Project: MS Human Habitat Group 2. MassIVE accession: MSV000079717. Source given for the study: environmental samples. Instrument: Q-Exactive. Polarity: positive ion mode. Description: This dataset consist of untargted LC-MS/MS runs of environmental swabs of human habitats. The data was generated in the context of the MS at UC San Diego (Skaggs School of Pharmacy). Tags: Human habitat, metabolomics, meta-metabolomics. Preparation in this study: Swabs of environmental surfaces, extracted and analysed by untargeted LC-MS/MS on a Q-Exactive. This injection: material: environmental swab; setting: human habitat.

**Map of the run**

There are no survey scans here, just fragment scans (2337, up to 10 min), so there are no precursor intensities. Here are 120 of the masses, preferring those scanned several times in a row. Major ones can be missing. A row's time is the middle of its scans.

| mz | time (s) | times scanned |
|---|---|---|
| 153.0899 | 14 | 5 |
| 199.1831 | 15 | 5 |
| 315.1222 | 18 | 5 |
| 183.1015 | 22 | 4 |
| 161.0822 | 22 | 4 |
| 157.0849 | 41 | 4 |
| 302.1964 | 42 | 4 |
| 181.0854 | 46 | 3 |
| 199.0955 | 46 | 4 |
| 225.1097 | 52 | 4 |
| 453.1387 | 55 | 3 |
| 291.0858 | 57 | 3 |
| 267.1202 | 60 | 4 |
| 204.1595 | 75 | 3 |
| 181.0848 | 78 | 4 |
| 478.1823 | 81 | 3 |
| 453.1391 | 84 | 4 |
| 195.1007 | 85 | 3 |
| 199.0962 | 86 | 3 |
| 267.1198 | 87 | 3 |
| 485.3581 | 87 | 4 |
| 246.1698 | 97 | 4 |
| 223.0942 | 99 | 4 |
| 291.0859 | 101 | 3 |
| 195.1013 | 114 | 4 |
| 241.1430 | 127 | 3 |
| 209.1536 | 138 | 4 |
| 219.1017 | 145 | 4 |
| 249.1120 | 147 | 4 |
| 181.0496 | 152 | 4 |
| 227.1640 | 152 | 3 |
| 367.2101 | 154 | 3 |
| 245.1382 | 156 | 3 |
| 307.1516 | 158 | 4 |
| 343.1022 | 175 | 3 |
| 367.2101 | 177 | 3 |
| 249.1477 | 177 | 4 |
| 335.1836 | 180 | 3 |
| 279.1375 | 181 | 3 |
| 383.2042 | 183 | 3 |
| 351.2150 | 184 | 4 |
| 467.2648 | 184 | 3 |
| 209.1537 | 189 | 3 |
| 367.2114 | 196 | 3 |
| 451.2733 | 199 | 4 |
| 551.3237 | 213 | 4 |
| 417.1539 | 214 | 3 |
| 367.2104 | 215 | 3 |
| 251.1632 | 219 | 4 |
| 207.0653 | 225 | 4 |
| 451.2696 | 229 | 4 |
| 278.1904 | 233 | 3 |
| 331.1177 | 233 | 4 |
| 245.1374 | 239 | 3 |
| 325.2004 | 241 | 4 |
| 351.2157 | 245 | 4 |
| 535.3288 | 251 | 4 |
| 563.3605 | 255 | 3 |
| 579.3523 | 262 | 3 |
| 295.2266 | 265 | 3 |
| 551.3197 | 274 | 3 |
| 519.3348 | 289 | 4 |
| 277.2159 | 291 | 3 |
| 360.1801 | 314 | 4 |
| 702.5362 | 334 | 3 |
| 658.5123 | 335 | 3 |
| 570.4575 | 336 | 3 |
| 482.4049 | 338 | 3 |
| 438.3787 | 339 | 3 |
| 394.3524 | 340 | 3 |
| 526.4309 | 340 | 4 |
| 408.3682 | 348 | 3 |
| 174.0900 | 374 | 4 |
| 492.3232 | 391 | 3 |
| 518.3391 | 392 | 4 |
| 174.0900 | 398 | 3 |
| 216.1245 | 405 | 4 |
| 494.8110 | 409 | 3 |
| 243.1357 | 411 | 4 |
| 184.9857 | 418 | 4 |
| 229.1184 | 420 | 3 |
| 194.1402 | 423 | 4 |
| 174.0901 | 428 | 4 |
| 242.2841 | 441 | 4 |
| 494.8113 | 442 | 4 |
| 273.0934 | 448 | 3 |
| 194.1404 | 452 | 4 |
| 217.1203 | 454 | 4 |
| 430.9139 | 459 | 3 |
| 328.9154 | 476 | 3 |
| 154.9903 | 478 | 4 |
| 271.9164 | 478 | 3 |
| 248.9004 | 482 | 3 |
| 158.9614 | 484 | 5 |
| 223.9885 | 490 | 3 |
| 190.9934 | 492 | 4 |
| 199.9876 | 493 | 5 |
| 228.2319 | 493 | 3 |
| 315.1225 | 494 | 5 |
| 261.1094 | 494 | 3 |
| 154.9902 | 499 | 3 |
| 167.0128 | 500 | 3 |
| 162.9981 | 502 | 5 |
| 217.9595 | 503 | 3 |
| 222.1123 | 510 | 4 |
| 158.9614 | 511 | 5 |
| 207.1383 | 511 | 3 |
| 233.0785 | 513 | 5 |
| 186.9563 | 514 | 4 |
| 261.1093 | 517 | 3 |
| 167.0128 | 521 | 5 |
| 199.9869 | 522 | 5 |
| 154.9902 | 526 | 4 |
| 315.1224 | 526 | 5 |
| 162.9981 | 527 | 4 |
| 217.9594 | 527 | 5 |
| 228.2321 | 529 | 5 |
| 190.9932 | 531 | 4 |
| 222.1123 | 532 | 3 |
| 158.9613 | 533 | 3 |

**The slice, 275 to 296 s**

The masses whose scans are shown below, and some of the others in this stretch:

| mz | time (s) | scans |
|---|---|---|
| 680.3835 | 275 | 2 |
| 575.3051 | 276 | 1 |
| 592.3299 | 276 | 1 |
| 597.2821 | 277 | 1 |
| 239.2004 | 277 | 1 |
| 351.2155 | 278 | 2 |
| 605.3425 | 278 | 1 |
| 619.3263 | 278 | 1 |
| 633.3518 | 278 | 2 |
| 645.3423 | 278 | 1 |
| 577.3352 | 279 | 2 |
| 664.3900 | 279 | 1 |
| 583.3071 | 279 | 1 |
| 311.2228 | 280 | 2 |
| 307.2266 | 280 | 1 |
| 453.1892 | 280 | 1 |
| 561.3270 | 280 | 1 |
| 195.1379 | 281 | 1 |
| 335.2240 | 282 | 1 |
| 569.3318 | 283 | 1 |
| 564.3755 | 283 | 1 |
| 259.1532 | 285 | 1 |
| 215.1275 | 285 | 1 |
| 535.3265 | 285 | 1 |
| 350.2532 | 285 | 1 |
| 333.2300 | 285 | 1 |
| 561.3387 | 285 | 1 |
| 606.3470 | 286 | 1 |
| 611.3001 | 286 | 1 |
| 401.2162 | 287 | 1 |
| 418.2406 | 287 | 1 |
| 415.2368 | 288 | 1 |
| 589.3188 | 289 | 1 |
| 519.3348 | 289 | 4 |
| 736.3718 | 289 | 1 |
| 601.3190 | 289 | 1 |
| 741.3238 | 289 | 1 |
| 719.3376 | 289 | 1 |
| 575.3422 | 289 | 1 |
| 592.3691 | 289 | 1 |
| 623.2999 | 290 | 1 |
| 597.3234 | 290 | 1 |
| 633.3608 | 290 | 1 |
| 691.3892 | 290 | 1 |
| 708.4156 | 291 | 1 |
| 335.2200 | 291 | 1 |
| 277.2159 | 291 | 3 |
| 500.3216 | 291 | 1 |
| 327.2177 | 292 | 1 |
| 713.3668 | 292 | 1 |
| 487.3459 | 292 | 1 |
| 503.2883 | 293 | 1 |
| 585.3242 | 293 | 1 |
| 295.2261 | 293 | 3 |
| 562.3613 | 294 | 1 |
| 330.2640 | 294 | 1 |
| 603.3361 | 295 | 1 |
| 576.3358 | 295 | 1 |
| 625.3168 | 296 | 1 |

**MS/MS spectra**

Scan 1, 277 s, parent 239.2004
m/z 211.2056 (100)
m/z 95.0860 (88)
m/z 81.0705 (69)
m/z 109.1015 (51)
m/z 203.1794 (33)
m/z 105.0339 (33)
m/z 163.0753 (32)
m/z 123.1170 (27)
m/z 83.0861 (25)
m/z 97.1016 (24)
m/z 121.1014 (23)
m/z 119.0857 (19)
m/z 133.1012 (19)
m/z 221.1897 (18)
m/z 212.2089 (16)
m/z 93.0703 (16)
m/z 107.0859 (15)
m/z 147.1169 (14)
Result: Composition C15H27O2+; not identified further. Estimated probability 1.00.
Annotated peaks: 81.0705 C6H9+ (loss of C9H18O2); 83.0861 C6H11+ (loss of C9H16O2); 93.0703 C7H9+ (loss of C8H18O2); 95.0860 C7H11+ (loss of C8H16O2); 97.1016 C7H13+ (loss of C8H14O2); 107.0859 C8H11+ (loss of C7H16O2); 109.1015 C8H13+ (loss of C7H14O2); 119.0857 C9H11+; 123.1170 C9H15+ (loss of C6H12O2); 203.1794 C15H23+ (loss of 2 H2O); 211.2056 C14H27O+ (loss of CO); 221.1897 C15H25O+ (loss of H2O)

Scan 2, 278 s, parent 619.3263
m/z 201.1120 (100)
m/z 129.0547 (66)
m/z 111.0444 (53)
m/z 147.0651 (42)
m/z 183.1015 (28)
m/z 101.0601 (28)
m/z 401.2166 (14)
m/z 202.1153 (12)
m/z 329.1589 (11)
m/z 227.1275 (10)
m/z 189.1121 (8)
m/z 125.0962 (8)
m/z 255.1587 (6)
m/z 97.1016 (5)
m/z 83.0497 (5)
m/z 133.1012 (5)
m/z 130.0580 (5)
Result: Formula candidates: C37H47O8+ 0.69. If right, neutral C37H46O8, [M+H]+. Under C37H47O8+: assigned ions: 401.2166 C20H33O8+, 329.1589 C16H25O7+, 255.1587 C14H23O4+, 227.1275 C12H19O4+, 201.1120 C10H17O4+, 189.1121 C9H17O4+, 183.1015 C10H15O3+, 147.0651 C6H11O4+, 133.1012 C10H13+, 129.0547 C6H9O3+, 111.0444 C6H7O2+, 101.0601 C5H9O2+, 97.1016 C7H13+, 83.0497 C5H7O+.

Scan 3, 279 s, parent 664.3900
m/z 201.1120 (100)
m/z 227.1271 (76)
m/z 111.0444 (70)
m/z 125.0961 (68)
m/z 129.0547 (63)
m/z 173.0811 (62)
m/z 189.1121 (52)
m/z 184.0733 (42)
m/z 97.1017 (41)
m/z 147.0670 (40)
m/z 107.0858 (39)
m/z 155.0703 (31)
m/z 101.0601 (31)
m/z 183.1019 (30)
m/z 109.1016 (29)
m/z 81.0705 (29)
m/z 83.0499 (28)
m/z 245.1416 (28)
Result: Formula candidates: C32H58NO13+ 0.57. If right, neutral C32H54O13, [M+NH4]+. Under C32H58NO13+: assigned ions: 227.1271 C12H19O4+, 201.1120 C10H17O4+, 189.1121 C9H17O4+, 183.1019 C10H15O3+, 173.0811 C8H13O4+, 155.0703 C8H11O3+, 129.0547 C6H9O3+, 111.0444 C6H7O2+, 109.1016 C8H13+, 107.0858 C8H11+, 101.0601 C5H9O2+, 97.1017 C7H13+, 83.0499 C5H7O+, 81.0705 C6H9+.

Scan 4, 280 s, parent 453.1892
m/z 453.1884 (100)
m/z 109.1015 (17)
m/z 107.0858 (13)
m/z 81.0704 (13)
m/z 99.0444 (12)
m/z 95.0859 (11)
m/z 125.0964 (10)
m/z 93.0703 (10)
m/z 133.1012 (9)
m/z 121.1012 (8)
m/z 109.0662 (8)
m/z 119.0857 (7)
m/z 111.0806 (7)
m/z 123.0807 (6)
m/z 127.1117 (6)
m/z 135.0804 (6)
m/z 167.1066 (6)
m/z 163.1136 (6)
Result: Small ions: 133.1012 C10H13+, 127.1117 C8H15O+, 119.0857 C9H11+, 111.0806 C7H11O+, 109.1015 C8H13+, 107.0858 C8H11+, 99.0444 C5H7O2+, 95.0859 C7H11+, 93.0703 C7H9+, 81.0704 C6H9+. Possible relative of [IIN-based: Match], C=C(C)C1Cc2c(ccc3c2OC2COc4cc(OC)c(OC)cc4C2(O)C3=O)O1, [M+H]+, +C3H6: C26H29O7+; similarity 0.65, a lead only.

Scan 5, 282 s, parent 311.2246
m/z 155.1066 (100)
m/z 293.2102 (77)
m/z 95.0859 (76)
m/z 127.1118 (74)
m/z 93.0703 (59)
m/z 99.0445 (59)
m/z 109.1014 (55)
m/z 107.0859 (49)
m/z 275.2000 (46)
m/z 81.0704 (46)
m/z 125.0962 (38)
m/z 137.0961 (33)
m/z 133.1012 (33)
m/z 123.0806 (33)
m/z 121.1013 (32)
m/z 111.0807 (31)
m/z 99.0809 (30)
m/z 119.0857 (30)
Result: Small ions: 133.1012 C10H13+, 119.0857 C9H11+, 111.0807 C7H11O+, 109.1014 C8H13+, 107.0859 C8H11+, 99.0809 C6H11O+, 99.0445 C5H7O2+, 95.0859 C7H11+, 93.0703 C7H9+, 81.0704 C6H9+.

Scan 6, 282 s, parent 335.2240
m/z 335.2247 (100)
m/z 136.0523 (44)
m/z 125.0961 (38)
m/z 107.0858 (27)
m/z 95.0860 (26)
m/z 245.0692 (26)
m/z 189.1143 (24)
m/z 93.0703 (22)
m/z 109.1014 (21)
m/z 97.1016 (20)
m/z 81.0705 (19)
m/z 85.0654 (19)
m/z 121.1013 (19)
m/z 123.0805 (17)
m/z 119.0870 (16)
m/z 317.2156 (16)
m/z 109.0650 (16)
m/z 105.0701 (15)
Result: Small ions: 109.1014 C8H13+, 109.0650 C7H9O+, 107.0858 C8H11+, 105.0701 C8H9+, 97.1016 C7H13+, 95.0860 C7H11+, 93.0703 C7H9+, 85.0654 C5H9O+, 81.0705 C6H9+.

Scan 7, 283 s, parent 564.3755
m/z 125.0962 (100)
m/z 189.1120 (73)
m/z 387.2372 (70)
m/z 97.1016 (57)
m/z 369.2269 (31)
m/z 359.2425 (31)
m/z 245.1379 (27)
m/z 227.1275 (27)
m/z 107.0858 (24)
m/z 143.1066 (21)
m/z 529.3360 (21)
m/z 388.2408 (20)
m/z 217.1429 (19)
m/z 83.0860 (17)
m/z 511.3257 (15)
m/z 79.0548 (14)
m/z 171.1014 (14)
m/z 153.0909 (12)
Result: Ion C28H54NO10+, likely [M+NH4]+ of C28H50O10; structure open. Estimated probability 0.96.
Annotated peaks: 79.0548 C6H7+; 83.0860 C6H11+; 97.1016 C7H13+; 107.0858 C8H11+; 143.1066 C8H15O2+; 153.0909 C9H13O2+; 171.1014 C9H15O3+; 189.1120 C9H17O4+; 217.1429 C11H21O4+; 227.1275 C12H19O4+; 245.1379 C12H21O5+; 359.2425 C19H35O6+; 387.2372 C20H35O7+ (loss of C8H19NO3); 511.3257 C28H47O8+ (loss of 2 H2O + NH3); 529.3360 C28H49O9+ (loss of H2O + NH3)

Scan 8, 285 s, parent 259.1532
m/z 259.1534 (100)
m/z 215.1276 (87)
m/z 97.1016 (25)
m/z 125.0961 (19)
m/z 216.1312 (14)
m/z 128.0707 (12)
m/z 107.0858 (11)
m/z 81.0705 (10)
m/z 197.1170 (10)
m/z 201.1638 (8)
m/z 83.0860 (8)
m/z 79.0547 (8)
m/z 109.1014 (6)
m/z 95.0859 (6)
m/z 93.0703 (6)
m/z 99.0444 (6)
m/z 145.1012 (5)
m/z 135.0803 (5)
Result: [M+H]+ of C13H22O5; best candidate, uncertain: 1,4,7-trioxacyclohexadecane-8,16-dione, O=C1CCCCCCCC(=O)OCCOCCO1. Estimated probability 0.51.
Annotated peaks: 79.0547 C6H7+ (loss of C7H16O5); 81.0705 C6H9+ (loss of C7H14O5); 83.0860 C6H11+ (loss of C7H12O5); 93.0703 C7H9+ (loss of C6H14O5); 95.0859 C7H11+ (loss of C6H12O5); 97.1016 C7H13+ (loss of C6H10O5); 99.0444 C5H7O2+ (loss of C8H16O3); 107.0858 C8H11+ (loss of C5H12O5); 109.1014 C8H13+ (loss of C5H10O5); 145.1012 C11H13+; 197.1170 C11H17O3+ (loss of C2H6O2); 215.1276 C11H19O4+ (loss of C2H4O); 259.1534 C13H23O5+ (precursor)
Ranked candidates: 1,4,7-trioxacyclohexadecane-8,16-dione, O=C1CCCCCCCC(=O)OCCOCCO1 as [M+H]+ (0.51); 9-[2-(2-hydroxyethoxy)ethoxy]-9-oxononanoic acid, O=C(O)CCCCCCCC(=O)OCCOCCO as [M+H-H2O]+ (0.05); bis(2-hydroxyethyl) nonanedioate, O=C(CCCCCCCC(=O)OCCO)OCCO as [M+H-H2O]+ (0.04); none of these (0.40)

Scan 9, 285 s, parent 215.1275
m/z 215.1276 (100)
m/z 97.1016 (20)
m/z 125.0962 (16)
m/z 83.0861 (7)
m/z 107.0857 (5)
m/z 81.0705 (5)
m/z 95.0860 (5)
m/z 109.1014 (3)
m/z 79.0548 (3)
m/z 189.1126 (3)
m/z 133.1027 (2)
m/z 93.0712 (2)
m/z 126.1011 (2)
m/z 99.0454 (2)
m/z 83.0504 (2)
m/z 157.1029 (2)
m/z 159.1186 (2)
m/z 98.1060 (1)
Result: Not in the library, but it fragments like Azelaic acid (O=C(O)CCCCCCCC(=O)O) offset by +26.0157 = +C2H2. 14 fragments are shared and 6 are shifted. That gives C11H18O4 ([M+H]+). Reads as C2H2 more (two carbons and a double bond). The formula is firmer than the structure.
Annotated peaks: 79.0548 C6H7+ (loss of C5H12O4); 81.0705 C6H9+ (loss of C5H10O4); 83.0861 C6H11+ (loss of C5H8O4); 95.0860 C7H11+ (loss of C4H8O4); 97.1016 C7H13+ (loss of C4H6O4); 107.0857 C8H11+ (loss of C3H8O4); 109.1014 C8H13+ (loss of C3H6O4); 189.1126 C9H17O4+ (loss of C2H2); 215.1276 C11H19O4+ (precursor)

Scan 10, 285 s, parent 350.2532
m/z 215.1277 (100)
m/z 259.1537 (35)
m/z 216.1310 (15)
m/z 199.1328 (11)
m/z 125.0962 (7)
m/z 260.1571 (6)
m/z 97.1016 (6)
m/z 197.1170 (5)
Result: Composition C17H36NO6+; not identified further. Some main peaks are unassigned, so the spectrum may be mixed.

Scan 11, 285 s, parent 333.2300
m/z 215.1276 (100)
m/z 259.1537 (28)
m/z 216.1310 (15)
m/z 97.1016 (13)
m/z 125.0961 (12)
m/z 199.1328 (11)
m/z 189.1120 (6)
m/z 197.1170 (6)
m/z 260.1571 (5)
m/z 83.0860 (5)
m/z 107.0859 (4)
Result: Small ions: 97.1016 C7H13+.

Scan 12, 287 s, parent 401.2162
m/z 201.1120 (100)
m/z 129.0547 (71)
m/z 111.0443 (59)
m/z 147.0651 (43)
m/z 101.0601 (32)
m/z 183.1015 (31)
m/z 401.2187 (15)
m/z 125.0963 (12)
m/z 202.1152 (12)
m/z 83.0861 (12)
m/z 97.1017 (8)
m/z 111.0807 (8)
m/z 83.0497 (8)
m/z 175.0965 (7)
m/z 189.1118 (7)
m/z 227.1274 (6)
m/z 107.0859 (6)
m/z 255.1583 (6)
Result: Composition C20H33O8+; not identified further. Estimated probability 1.00.
Annotated peaks: 83.0497 C5H7O+; 83.0861 C6H11+; 97.1017 C7H13+; 101.0601 C5H9O2+; 107.0859 C8H11+; 111.0443 C6H7O2+; 111.0807 C7H11O+; 129.0547 C6H9O3+; 147.0651 C6H11O4+; 175.0965 C8H15O4+; 183.1015 C10H15O3+; 189.1118 C9H17O4+; 201.1120 C10H17O4+; 227.1274 C12H19O4+ (loss of C8H14O4); 255.1583 C14H23O4+ (loss of C6H10O4); 401.2187 C20H33O8+ (precursor)

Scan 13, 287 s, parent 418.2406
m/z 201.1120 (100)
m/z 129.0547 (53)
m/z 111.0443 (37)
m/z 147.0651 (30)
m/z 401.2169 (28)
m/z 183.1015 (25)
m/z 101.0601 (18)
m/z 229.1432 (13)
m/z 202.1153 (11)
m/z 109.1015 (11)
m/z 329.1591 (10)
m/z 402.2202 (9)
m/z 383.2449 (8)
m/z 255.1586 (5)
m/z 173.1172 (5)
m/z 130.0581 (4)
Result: Composition C18H37NNaO8+; not identified further. Another ion of the same compound would help confirm this. Estimated probability 0.91.
Annotated peaks: 101.0601 C5H9O2+; 109.1015 C8H13+; 111.0443 C6H7O2+; 129.0547 C6H9O3+; 147.0651 C6H11O4+; 173.1172 C9H17O3+; 183.1015 C10H15O3+; 201.1120 C10H17O4+; 229.1432 C12H21O4+; 401.2169 C18H34NaO8+ (loss of NH3)

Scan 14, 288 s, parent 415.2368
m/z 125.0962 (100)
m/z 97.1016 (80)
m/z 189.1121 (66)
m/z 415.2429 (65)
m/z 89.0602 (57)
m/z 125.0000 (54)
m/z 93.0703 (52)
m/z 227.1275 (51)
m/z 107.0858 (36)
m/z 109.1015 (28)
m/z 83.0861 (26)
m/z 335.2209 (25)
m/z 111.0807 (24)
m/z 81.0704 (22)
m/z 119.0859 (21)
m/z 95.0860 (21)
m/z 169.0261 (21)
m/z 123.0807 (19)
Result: Small ions: 119.0859 C9H11+, 111.0807 C7H11O+, 109.1015 C8H13+, 107.0858 C8H11+, 97.1016 C7H13+, 95.0860 C7H11+, 93.0703 C7H9+, 89.0602 C4H9O2+, 83.0861 C6H11+, 81.0704 C6H9+.

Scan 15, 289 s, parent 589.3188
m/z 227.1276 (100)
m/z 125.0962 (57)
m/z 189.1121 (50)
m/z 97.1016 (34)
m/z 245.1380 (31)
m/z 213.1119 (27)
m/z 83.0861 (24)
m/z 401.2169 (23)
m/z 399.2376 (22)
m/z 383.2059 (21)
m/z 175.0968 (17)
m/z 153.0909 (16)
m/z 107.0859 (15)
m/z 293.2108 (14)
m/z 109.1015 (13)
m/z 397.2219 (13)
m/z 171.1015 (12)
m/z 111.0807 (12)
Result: Best ion formula, uncertain: C29H49O12+.
Annotated peaks: 83.0861 C6H11+; 97.1016 C7H13+; 107.0859 C8H11+; 109.1015 C8H13+; 111.0807 C7H11O+; 153.0909 C9H13O2+; 171.1015 C9H15O3+; 175.0968 C8H15O4+; 189.1121 C9H17O4+; 213.1119 C11H17O4+; 227.1276 C12H19O4+; 245.1380 C12H21O5+; 293.2108 C18H29O3+; 383.2059 C20H31O7+; 397.2219 C21H33O7+ (loss of C8H16O5); 399.2376 C21H35O7+ (loss of C8H14O5); 401.2169 C20H33O8+ (loss of C9H16O4)

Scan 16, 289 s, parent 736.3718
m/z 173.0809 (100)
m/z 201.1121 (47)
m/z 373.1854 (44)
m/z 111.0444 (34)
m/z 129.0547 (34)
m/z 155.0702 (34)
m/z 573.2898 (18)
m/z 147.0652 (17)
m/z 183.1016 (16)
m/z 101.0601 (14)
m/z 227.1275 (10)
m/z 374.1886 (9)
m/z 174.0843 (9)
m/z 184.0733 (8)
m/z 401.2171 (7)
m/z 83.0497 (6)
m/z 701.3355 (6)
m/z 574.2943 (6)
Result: Ion C34H58NO16+, likely [M+NH4]+ of C34H54O16; structure open. Estimated probability 0.88.
Annotated peaks: 83.0497 C5H7O+; 101.0601 C5H9O2+; 111.0444 C6H7O2+; 129.0547 C6H9O3+; 147.0652 C6H11O4+; 155.0702 C8H11O3+; 173.0809 C8H13O4+; 183.1016 C10H15O3+; 201.1121 C10H17O4+; 227.1275 C12H19O4+; 373.1854 C18H29O8+; 401.2171 C20H33O8+; 573.2898 C28H45O12+ (loss of C6H13NO4); 701.3355 C34H53O15+ (loss of H2O + NH3)

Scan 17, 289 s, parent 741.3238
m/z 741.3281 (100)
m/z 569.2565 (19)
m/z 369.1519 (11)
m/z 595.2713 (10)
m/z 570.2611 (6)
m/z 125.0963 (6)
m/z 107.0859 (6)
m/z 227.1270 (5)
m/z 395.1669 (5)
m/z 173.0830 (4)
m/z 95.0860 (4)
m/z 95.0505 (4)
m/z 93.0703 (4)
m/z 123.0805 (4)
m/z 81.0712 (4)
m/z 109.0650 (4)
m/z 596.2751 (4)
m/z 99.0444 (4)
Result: Small ions: 109.0650 C7H9O+, 107.0859 C8H11+, 99.0444 C5H7O2+, 95.0860 C7H11+, 93.0703 C7H9+.

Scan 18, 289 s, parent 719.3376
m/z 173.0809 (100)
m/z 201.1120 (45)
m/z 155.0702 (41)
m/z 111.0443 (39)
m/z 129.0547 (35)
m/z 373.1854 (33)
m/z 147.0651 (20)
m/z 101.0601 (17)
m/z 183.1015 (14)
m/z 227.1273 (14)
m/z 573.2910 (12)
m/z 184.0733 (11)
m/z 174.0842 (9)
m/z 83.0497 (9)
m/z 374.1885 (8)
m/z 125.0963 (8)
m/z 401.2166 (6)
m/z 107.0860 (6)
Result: Small ions: 129.0547 C6H9O3+, 111.0443 C6H7O2+, 107.0860 C8H11+, 101.0601 C5H9O2+, 83.0497 C5H7O+. Formula candidates: C36H51N2O13+ 0.22.

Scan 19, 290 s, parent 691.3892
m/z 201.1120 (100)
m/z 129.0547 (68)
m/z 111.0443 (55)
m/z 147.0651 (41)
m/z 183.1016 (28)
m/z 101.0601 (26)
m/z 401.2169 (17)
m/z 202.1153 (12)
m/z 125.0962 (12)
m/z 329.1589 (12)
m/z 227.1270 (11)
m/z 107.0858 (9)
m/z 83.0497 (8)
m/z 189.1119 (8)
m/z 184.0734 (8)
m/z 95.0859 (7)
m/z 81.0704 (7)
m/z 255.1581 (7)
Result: Composition C34H59O14+; not identified further. Another ion of the same compound would help confirm this. Estimated probability 0.90.
Annotated peaks: 81.0704 C6H9+; 83.0497 C5H7O+; 95.0859 C7H11+; 101.0601 C5H9O2+; 107.0858 C8H11+; 111.0443 C6H7O2+; 129.0547 C6H9O3+; 147.0651 C6H11O4+; 183.1016 C10H15O3+; 189.1119 C9H17O4+; 201.1120 C10H17O4+; 329.1589 C16H25O7+; 401.2169 C20H33O8+

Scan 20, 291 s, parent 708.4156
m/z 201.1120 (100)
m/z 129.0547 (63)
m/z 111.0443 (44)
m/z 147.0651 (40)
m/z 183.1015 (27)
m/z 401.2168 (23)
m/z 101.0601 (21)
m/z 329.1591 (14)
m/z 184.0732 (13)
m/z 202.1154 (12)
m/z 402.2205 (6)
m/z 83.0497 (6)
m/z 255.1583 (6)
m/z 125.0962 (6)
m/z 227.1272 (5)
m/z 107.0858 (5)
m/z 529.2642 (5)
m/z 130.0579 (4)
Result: Ion C34H62NO14+, likely [M+NH4]+ of C34H58O14; structure open. Estimated probability 0.88.
Annotated peaks: 83.0497 C5H7O+; 101.0601 C5H9O2+; 107.0858 C8H11+; 111.0443 C6H7O2+; 129.0547 C6H9O3+; 147.0651 C6H11O4+; 183.1015 C10H15O3+; 201.1120 C10H17O4+; 227.1272 C12H19O4+; 255.1583 C14H23O4+; 329.1591 C16H25O7+; 401.2168 C20H33O8+
Ranked candidates for C34H58O14 [M+NH4]+: O=C(CCCCC(=O)OCCCCOC(=O)CCCCC(=O)OCCCCOC(=O)CCCCC(=O)OCCCCO)OCCCCO (in silico) (0.14); none of these (0.86)

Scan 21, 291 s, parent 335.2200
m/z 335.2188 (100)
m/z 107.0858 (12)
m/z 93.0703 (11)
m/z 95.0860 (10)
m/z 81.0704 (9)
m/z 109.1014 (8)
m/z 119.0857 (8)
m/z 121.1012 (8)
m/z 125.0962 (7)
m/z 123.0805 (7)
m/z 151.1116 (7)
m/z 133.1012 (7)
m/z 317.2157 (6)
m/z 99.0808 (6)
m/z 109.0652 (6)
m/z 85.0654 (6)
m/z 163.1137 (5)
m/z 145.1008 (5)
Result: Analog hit: FA 18:3;O2 | [M+H-H2O]+ | delta +42.0106 | +C2H2O. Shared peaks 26, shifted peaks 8. Ion formula C20H31O4+. The scaffold is a hypothesis.
Annotated peaks: 81.0704 C6H9+; 85.0654 C5H9O+; 93.0703 C7H9+; 95.0860 C7H11+; 107.0858 C8H11+; 109.0652 C7H9O+; 109.1014 C8H13+; 119.0857 C9H11+; 133.1012 C10H13+; 145.1008 C11H13+ (loss of C9H18O4); 151.1116 C10H15O+ (loss of C10H16O3); 335.2188 C20H31O4+ (precursor)

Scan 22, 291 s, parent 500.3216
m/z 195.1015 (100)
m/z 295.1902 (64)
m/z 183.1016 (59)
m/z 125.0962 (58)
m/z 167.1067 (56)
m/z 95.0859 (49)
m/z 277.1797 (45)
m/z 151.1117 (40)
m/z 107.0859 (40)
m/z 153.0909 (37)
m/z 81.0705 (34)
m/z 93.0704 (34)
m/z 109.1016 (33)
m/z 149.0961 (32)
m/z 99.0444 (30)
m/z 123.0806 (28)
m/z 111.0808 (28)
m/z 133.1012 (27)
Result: Composition C26H46NO8+; not identified further. Estimated probability 0.98.
Annotated peaks: 81.0705 C6H9+; 93.0704 C7H9+; 95.0859 C7H11+; 99.0444 C5H7O2+; 107.0859 C8H11+; 109.1016 C8H13+; 111.0808 C7H11O+; 133.1012 C10H13+; 151.1117 C10H15O+; 153.0909 C9H13O2+; 167.1067 C10H15O2+; 183.1016 C10H15O3+; 195.1015 C11H15O3+; 277.1797 C17H25O3+; 295.1902 C17H27O4+

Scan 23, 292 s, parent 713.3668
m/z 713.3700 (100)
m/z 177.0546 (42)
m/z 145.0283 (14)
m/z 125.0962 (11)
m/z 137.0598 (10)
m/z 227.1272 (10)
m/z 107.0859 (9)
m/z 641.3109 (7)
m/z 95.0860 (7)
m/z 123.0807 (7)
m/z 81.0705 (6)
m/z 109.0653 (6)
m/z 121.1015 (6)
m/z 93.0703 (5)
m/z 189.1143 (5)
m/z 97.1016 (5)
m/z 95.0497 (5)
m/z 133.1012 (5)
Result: Small ions: 133.1012 C10H13+, 109.0653 C7H9O+, 107.0859 C8H11+, 97.1016 C7H13+, 95.0860 C7H11+, 95.0497 C6H7O+, 93.0703 C7H9+, 81.0705 C6H9+. Formula candidates: C43H53O9+ 0.22.

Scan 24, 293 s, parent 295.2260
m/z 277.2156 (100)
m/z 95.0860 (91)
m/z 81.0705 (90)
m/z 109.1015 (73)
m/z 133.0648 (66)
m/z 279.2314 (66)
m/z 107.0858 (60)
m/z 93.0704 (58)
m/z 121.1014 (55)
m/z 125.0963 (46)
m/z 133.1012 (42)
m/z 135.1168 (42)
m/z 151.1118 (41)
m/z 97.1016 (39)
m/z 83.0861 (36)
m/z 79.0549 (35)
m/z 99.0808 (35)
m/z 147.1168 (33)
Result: [M+H]+ of C18H30O3. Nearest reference: FA 18:3;O; the fit is partial.
Annotated peaks: 79.0549 C6H7+; 81.0705 C6H9+; 83.0861 C6H11+; 93.0704 C7H9+; 95.0860 C7H11+; 97.1016 C7H13+ (loss of C11H18O3); 99.0808 C6H11O+ (loss of C12H20O2); 107.0858 C8H11+ (loss of C10H20O3); 109.1015 C8H13+ (loss of C10H18O3); 133.1012 C10H13+ (loss of C8H18O3); 135.1168 C10H15+ (loss of C8H16O3); 147.1168 C11H15+ (loss of C7H16O3); 151.1118 C10H15O+ (loss of C8H16O2); 277.2156 C18H29O2+ (loss of H2O)

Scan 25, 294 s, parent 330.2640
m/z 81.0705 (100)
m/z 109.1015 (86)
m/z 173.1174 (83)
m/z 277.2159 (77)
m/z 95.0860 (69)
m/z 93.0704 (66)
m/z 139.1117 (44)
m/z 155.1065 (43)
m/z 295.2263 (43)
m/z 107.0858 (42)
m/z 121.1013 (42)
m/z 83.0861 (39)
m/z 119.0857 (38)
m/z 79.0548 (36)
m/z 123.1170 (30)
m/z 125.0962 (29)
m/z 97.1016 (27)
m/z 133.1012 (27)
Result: Ion C18H36NO4+, likely [M+NH4]+ of C18H32O4; structure open. Estimated probability 0.96.
Annotated peaks: 79.0548 C6H7+; 81.0705 C6H9+; 83.0861 C6H11+; 93.0704 C7H9+; 95.0860 C7H11+; 97.1016 C7H13+; 107.0858 C8H11+; 109.1015 C8H13+; 119.0857 C9H11+; 123.1170 C9H15+; 133.1012 C10H13+; 139.1117 C9H15O+ (loss of C9H21NO3); 155.1065 C9H15O2+ (loss of C9H21NO2); 173.1174 C9H17O3+ (loss of C9H19NO); 277.2159 C18H29O2+ (loss of 2 H2O + NH3); 295.2263 C18H31O3+ (loss of H2O + NH3)

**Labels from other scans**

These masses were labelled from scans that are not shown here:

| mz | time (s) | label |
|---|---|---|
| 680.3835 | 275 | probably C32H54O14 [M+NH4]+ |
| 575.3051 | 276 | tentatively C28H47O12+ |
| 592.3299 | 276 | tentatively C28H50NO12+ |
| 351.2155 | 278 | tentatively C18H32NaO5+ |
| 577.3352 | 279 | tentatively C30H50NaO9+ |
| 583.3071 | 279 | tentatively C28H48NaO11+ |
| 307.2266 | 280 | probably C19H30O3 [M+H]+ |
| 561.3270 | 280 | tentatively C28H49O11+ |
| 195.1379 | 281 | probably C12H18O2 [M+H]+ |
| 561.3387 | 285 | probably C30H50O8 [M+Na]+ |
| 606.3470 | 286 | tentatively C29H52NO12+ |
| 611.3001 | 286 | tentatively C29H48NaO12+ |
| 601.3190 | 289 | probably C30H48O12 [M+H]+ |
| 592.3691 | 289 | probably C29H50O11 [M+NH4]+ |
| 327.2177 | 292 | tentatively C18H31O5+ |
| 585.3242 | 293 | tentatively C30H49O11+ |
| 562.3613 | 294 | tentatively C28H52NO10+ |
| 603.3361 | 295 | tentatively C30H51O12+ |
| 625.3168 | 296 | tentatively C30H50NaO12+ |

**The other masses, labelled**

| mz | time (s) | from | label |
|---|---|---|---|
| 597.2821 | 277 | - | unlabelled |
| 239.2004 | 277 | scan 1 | C15H27O2+ |
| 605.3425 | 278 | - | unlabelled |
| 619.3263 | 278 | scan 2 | unlabelled |
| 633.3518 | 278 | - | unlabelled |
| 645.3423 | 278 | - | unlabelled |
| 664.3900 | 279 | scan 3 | unlabelled |
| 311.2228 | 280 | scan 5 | unlabelled |
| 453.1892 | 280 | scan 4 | unlabelled |
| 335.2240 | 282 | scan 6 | unlabelled |
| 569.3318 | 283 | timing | probably [M+Na]+ of the molecule that gives 564.3755 (C28H50O10) |
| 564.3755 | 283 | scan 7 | probably C28H50O10 [M+NH4]+ |
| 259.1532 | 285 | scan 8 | tentatively 1,4,7-trioxacyclohexadecane-8,16-dione, C13H22O5 [M+H]+, usually a lab contaminant |
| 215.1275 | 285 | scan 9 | probably C11H18O4 [M+H]+ |
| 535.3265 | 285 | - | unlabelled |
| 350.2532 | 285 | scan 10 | probably C17H36NO6+ (the spectrum may be mixed) |
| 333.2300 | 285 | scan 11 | unlabelled |
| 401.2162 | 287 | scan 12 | C20H33O8+ |
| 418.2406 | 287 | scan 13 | probably C18H37NNaO8+ |
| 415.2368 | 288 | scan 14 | unlabelled |
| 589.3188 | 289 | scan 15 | tentatively C29H49O12+ |
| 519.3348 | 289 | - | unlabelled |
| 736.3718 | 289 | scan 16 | probably C34H54O16 [M+NH4]+ |
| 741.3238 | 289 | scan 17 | unlabelled |
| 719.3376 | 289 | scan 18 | unlabelled |
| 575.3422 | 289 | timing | probably [M+H]+ of the molecule that gives 592.3691 (C29H50O11) |
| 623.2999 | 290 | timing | probably [M+Na]+ of the molecule that gives 601.3190 (C30H48O12) |
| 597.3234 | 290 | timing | probably [M+Na]+ of the molecule that gives 592.3691 (C29H50O11) |
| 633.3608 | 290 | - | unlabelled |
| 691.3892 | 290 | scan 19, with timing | probably [M+H]+ of the molecule that gives 708.4156 (C34H58O14) |
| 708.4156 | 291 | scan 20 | probably C34H58O14 [M+NH4]+ |
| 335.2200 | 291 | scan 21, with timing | C20H31O4+, though it may just be [M+Na]+ of the molecule that gives 330.2640 (C18H32O4) |
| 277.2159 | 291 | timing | probably [M+H-H2O]+ of the molecule that gives 295.2261 (tentatively FA 18:3;O or an isomer) |
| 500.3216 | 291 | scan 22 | C26H46NO8+ |
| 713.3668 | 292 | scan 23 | unlabelled |
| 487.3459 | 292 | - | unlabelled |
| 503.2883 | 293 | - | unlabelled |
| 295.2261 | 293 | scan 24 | tentatively FA 18:3;O or an isomer, C18H30O3 [M+H]+ |
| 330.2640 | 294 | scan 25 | probably C18H32O4 [M+NH4]+ |
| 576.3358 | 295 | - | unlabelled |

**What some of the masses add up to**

- At 283 s, 2 masses probably come from one molecule, C28H50O10: 564.3755 [M+NH4]+ and 569.3318 [M+Na]+.
- At 289 s, 2 masses probably come from one molecule, C30H48O12: 601.3190 [M+H]+ and 623.2999 [M+Na]+.
- At 289 s, 3 masses probably come from one molecule, C29H50O11: 592.3691 [M+NH4]+, 575.3422 [M+H]+ and 597.3234 [M+Na]+.
- At 291 s, 2 masses probably come from one molecule, C34H58O14: 708.4156 [M+NH4]+ and 691.3892 [M+H]+.
- At 293 s, 2 masses probably come from one molecule, tentatively FA 18:3;O or an isomer (C18H30O3): 295.2261 [M+H]+ and 277.2159 [M+H-H2O]+.